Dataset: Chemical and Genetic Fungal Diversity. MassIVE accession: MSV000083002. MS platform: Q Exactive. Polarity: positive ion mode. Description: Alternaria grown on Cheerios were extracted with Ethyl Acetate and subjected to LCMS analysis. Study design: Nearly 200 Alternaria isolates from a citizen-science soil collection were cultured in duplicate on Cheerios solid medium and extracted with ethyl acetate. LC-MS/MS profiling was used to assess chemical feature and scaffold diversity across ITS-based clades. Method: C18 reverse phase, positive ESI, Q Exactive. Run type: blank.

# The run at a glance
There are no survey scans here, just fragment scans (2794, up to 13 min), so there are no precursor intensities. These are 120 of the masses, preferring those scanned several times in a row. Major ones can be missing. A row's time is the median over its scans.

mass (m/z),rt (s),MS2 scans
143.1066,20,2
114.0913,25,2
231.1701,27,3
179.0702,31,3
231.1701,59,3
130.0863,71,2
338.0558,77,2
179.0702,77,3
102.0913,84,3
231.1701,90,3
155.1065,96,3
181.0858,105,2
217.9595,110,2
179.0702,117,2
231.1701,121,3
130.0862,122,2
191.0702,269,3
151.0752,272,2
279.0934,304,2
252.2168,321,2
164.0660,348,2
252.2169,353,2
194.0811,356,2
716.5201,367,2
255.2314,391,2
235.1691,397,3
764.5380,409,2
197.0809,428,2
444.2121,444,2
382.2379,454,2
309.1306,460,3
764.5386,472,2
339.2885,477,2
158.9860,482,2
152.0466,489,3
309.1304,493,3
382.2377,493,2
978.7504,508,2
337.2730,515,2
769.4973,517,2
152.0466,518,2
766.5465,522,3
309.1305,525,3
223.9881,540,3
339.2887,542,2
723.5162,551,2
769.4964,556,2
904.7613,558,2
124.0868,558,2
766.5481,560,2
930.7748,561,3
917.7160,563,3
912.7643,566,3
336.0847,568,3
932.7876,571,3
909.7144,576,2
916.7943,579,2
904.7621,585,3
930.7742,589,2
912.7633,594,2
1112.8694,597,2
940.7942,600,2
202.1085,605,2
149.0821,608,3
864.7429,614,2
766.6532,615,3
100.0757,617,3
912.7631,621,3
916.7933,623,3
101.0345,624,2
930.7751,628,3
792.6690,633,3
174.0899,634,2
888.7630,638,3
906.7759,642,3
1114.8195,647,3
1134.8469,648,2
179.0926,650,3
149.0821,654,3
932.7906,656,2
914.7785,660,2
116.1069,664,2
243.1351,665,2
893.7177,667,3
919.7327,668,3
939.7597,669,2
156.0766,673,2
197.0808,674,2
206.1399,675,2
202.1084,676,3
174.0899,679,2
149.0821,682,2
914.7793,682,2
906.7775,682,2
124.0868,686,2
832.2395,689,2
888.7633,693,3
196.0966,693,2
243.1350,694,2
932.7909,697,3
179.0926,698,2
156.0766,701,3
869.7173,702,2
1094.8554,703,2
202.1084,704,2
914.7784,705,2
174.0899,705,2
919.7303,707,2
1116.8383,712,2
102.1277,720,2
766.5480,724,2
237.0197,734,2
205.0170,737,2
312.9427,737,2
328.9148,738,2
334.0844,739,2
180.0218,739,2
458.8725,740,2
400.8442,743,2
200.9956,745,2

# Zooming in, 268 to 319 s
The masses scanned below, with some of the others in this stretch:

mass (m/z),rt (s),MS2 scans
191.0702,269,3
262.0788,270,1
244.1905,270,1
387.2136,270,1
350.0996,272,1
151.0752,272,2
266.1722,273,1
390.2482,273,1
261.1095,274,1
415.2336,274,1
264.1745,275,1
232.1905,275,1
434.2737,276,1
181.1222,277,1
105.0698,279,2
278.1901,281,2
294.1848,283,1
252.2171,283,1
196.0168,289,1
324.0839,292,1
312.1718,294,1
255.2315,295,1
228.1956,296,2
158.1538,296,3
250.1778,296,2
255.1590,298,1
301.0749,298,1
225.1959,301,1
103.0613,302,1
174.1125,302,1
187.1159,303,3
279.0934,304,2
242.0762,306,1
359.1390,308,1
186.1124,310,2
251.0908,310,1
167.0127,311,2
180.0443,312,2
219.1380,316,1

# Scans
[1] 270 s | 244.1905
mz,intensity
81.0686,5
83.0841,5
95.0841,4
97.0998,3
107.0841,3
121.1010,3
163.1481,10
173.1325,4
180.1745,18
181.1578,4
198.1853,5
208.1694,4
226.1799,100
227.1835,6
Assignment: Assigned ions: 226.1799 C13H24NO2+, 180.1745 C12H22N+. Likely formula C13H25NO3 ([M+H]+, ion C13H26NO3+). Confidence 0.98.
Ranked candidates for C13H25NO3 [M+H]+:
  13-amino-13-oxotridecanoic acid, NC(=O)CCCCCCCCCCCC(=O)O (in silico) 21%
  not listed 79%

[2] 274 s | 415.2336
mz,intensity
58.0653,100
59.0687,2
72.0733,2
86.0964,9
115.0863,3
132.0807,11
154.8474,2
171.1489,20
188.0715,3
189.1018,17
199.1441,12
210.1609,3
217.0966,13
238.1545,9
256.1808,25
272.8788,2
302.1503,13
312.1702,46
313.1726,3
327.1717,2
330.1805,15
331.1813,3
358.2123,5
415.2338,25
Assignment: Fragments: 312.1702 C18H22N3O2+, 256.1808 C16H22N3+, 58.0653 C3H8N+. [M+H]+ of Tentoxin (C22H30N4O4); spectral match. CC(C)CC1NC(=O)C(C)N(C)C(=O)CNC(=O)C(=Cc2ccccc2)N(C)C1=O Regioisomers cannot be ruled out by MS2.

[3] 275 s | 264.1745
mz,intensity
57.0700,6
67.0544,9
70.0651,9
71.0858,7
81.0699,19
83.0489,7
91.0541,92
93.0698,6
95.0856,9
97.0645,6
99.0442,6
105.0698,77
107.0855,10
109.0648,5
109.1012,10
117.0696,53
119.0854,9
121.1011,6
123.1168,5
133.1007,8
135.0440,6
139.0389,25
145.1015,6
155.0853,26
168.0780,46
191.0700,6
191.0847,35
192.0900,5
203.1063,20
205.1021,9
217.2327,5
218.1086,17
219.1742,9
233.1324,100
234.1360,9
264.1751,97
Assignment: Assigned product ions: 233.1324 C18H17+, 191.0847 C15H11+, 155.0853 C12H11+, 117.0696 C9H9+, 105.0698 C8H9+, 91.0541 C7H7+. The ion is C19H22N+. Confidence 1.00.

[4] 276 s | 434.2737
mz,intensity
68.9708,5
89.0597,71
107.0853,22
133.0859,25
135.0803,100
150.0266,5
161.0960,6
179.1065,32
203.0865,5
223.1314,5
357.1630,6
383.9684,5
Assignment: Assigned product ions: 135.0803 C9H11O+, 89.0597 C4H9O2+. Likely formula C21H36O8 ([M+NH4]+, ion C21H40NO8+). Confidence 0.91.

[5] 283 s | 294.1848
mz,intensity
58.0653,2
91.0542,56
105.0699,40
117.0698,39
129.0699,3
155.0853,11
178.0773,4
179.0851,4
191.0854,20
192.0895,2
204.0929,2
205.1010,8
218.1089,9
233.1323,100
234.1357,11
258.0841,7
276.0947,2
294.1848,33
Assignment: The ion is C20H24NO+. Confidence 1.00. Likely class: Dibenzocycloheptenes.

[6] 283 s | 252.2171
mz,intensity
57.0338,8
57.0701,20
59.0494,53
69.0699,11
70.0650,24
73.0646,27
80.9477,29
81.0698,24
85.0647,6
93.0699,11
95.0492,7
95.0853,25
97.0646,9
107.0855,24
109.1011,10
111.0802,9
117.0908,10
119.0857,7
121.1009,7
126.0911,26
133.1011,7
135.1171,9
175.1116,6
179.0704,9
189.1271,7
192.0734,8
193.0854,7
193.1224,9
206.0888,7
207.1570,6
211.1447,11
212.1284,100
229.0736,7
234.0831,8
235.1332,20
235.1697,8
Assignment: Ion formula probably C12H30NO4+. A better scan would help confirm this. Confidence 0.69.

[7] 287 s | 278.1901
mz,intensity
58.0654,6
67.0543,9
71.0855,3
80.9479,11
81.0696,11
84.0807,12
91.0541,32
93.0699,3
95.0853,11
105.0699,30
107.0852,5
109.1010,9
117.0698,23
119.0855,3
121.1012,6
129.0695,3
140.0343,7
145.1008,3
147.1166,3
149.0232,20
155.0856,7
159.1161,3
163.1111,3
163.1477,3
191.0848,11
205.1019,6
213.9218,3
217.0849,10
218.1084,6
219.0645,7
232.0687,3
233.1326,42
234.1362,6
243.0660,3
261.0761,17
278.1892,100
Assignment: Fragment formulas: 233.1326 C18H17+, 91.0541 C7H7+. The ion is C20H24N+. Confidence 1.00.

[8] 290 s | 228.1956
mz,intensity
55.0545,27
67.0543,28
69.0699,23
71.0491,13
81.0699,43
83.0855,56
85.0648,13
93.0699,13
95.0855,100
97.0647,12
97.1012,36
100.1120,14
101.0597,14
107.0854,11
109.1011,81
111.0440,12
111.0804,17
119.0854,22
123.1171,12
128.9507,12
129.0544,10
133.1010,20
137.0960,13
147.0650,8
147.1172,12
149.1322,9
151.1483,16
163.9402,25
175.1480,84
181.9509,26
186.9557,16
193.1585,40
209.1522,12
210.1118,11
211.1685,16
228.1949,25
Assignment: Assigned product ions: 175.1480 C13H19+, 109.1011 C8H13+, 95.0855 C7H11+. The ion is C13H26NO2+. Confidence 1.00. Likely class: Fatty Acyls.

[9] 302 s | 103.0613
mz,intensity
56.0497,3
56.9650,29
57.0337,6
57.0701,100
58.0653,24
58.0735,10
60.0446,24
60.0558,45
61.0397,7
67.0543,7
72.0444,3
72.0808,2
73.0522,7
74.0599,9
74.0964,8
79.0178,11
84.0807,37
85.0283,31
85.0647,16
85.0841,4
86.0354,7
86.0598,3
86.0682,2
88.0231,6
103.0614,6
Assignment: Mass differences fit HNCO to 60.0558. The ion is C2H7N4O+.

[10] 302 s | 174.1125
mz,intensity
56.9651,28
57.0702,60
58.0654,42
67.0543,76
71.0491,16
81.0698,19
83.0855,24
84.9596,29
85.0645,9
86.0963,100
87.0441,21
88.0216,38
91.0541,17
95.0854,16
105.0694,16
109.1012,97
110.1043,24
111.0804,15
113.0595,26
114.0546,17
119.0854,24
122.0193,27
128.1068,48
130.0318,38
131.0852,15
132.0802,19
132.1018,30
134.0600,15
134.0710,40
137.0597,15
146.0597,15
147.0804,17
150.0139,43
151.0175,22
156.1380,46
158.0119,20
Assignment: Mass differences fit C2H2O to 132.1018, CH2O2 to 128.1068. Assigned product ions: 86.0963 C5H12N+, 67.0543 C5H7+. Likely formula C8H15NO3 ([M+H]+, ion C8H16NO3+).

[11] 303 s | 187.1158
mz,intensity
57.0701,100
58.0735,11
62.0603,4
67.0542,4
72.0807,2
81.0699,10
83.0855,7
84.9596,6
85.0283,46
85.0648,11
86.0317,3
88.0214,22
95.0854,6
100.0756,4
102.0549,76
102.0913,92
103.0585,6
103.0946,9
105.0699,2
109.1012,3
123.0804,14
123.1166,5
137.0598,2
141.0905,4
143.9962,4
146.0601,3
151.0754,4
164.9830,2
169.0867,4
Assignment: Likely formula C9H15NO3 ([M+H]+, ion C9H16NO3+). What was isolated is the M+1 isotope of that ion. Confidence 0.77.

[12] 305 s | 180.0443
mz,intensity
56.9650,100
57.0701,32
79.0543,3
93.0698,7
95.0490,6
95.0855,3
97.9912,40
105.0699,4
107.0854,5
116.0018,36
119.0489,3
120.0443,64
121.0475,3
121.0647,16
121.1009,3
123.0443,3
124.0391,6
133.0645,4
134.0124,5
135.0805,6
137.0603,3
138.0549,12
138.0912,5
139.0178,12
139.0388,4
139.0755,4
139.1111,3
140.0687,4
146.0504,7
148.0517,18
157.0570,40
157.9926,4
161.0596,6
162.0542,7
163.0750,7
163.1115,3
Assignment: Probably not a sample metabolite as such: calcium adduct ion, CaC6H10N3O+. A better scan would help confirm this. Confidence 0.88.

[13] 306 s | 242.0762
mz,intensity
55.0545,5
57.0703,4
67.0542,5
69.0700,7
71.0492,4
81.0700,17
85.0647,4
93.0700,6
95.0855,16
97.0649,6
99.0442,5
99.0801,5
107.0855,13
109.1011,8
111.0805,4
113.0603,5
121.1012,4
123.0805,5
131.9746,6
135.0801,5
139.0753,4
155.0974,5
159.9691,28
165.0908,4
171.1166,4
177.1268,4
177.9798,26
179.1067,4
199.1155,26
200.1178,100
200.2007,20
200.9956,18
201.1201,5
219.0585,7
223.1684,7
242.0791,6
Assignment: By mass alone: 55.0545 C4H7+.

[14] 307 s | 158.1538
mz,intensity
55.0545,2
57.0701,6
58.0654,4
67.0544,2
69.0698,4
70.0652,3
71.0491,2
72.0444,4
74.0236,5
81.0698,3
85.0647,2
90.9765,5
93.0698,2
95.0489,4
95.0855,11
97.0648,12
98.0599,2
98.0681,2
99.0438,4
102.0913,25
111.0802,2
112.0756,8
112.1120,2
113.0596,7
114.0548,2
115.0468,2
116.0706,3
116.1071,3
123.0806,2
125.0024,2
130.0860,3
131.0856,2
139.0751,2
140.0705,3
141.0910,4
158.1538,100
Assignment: Likely formula C9H19NO ([M+H]+, ion C9H20NO+). Confidence 0.90.

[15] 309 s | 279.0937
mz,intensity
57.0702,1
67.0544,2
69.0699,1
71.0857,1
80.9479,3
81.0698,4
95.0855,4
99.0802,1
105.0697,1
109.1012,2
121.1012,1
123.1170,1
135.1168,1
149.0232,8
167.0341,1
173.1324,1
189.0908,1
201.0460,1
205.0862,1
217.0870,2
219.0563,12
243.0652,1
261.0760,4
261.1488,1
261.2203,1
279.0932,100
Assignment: Mass differences fit C6H6 to 201.0460. Ion formula probably C18H16OP+.

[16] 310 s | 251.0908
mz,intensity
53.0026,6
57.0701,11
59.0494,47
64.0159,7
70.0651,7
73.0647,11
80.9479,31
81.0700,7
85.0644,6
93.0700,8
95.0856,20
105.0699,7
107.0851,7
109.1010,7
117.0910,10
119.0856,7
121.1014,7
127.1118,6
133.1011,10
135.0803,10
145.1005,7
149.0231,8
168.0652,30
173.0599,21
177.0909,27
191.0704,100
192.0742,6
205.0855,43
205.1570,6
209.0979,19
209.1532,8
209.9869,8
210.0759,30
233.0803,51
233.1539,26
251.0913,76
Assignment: Mass differences fit H2O to 233.0803, CH2O2 to 205.0855, C2H4O2 to 191.0704, C2H2O3 to 177.0909. Fragments: 233.0803 C13H13O4+, 191.0704 C11H11O3+, 59.0494 C3H7O+. [M+H]+ of C13H14O5, probably Citrinin, CC1=C2C(=COC(C)C2C)C(=O)C(C(=O)O)=C1O. Confidence 0.81.
Ranked candidates for C13H14O5 [M+H]+:
  Citrinin, CC1=C2C(=COC(C)C2C)C(=O)C(C(=O)O)=C1O 81%
  not listed 19%

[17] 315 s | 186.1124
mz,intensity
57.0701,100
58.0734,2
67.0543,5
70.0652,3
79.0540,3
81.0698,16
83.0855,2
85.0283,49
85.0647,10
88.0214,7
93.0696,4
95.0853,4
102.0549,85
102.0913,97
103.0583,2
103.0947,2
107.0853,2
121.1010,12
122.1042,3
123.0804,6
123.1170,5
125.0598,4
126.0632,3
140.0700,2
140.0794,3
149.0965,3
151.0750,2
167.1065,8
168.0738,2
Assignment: Mass differences fit C5H7NO3 to 57.0701. Fragments: 102.0913 C5H12NO+, 102.0549 C4H8NO2+, 57.0701 C4H9+. Likely formula C9H15NO3 ([M+H]+, ion C9H16NO3+). Confidence 0.83.
Ranked candidates for C9H15NO3 [M+H]+:
  CC(=O)CC(=O)NC(=O)CC(C)C (in silico) 7%
  2-methyl-N-(3-oxobutanoyl)butanamide, CCC(C)C(=O)NC(=O)CC(C)=O 6%
  N-(3-oxobutanoyl)pentanamide, CCCCC(=O)NC(=O)CC(C)=O 4%
  not listed 83%

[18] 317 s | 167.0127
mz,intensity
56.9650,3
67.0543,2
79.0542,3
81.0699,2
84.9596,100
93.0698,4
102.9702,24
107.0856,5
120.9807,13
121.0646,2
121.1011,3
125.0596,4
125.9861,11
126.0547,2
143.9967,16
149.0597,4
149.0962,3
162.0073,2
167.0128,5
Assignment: Likely inorganic or metal-containing ion. Confidence 0.80.

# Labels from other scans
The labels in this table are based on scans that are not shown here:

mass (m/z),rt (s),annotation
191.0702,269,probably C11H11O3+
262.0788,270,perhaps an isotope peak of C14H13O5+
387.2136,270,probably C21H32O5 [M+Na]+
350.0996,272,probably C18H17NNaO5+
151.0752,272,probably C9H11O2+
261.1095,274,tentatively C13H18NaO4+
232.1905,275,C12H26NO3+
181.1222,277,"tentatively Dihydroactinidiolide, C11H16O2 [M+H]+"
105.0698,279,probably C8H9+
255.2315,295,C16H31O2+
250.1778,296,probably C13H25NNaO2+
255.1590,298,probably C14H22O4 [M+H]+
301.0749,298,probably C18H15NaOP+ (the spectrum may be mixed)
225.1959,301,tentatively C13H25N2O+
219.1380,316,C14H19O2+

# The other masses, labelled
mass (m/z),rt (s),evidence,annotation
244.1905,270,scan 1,probably C13H25NO3 [M+H]+
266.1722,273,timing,probably [M+Na]+ of the molecule that gives 244.1905 (C13H25NO3)
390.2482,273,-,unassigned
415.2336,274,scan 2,"putatively Tentoxin or an isomer, C22H30N4O4 [M+H]+"
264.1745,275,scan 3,C19H22N+
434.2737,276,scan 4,probably C21H36O8 [M+NH4]+
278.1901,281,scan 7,C20H24N+
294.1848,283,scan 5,C20H24NO+
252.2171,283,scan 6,tentatively C12H30NO4+
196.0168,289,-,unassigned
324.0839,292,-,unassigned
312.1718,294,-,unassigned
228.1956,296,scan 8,C13H26NO2+
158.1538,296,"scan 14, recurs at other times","probably C9H19NO [M+H]+ (perhaps background, or a peak's tail)"
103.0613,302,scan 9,probably C2H7N4O+
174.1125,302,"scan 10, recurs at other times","probably C8H15NO3 [M+H]+ (perhaps background, or a peak's tail)"
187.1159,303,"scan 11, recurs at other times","perhaps an isotope peak of C9H16NO3+ (perhaps background, or a peak's tail)"
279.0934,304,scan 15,tentatively C18H16OP+
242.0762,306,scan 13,unassigned
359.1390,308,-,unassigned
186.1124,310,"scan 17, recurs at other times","probably C9H15NO3 [M+H]+ (perhaps background, or a peak's tail)"
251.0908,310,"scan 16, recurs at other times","likely Citrinin, C13H14O5 [M+H]+ (perhaps background, or a peak's tail)"
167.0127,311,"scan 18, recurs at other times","probably an inorganic or metal-containing ion (perhaps background, or a peak's tail)"
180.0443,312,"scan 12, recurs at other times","probably a calcium adduct ion (perhaps background, or a peak's tail)"

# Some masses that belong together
- At 270 s, 2 masses probably come from one molecule, C13H25NO3: 244.1905 [M+H]+ and 266.1722 [M+Na]+.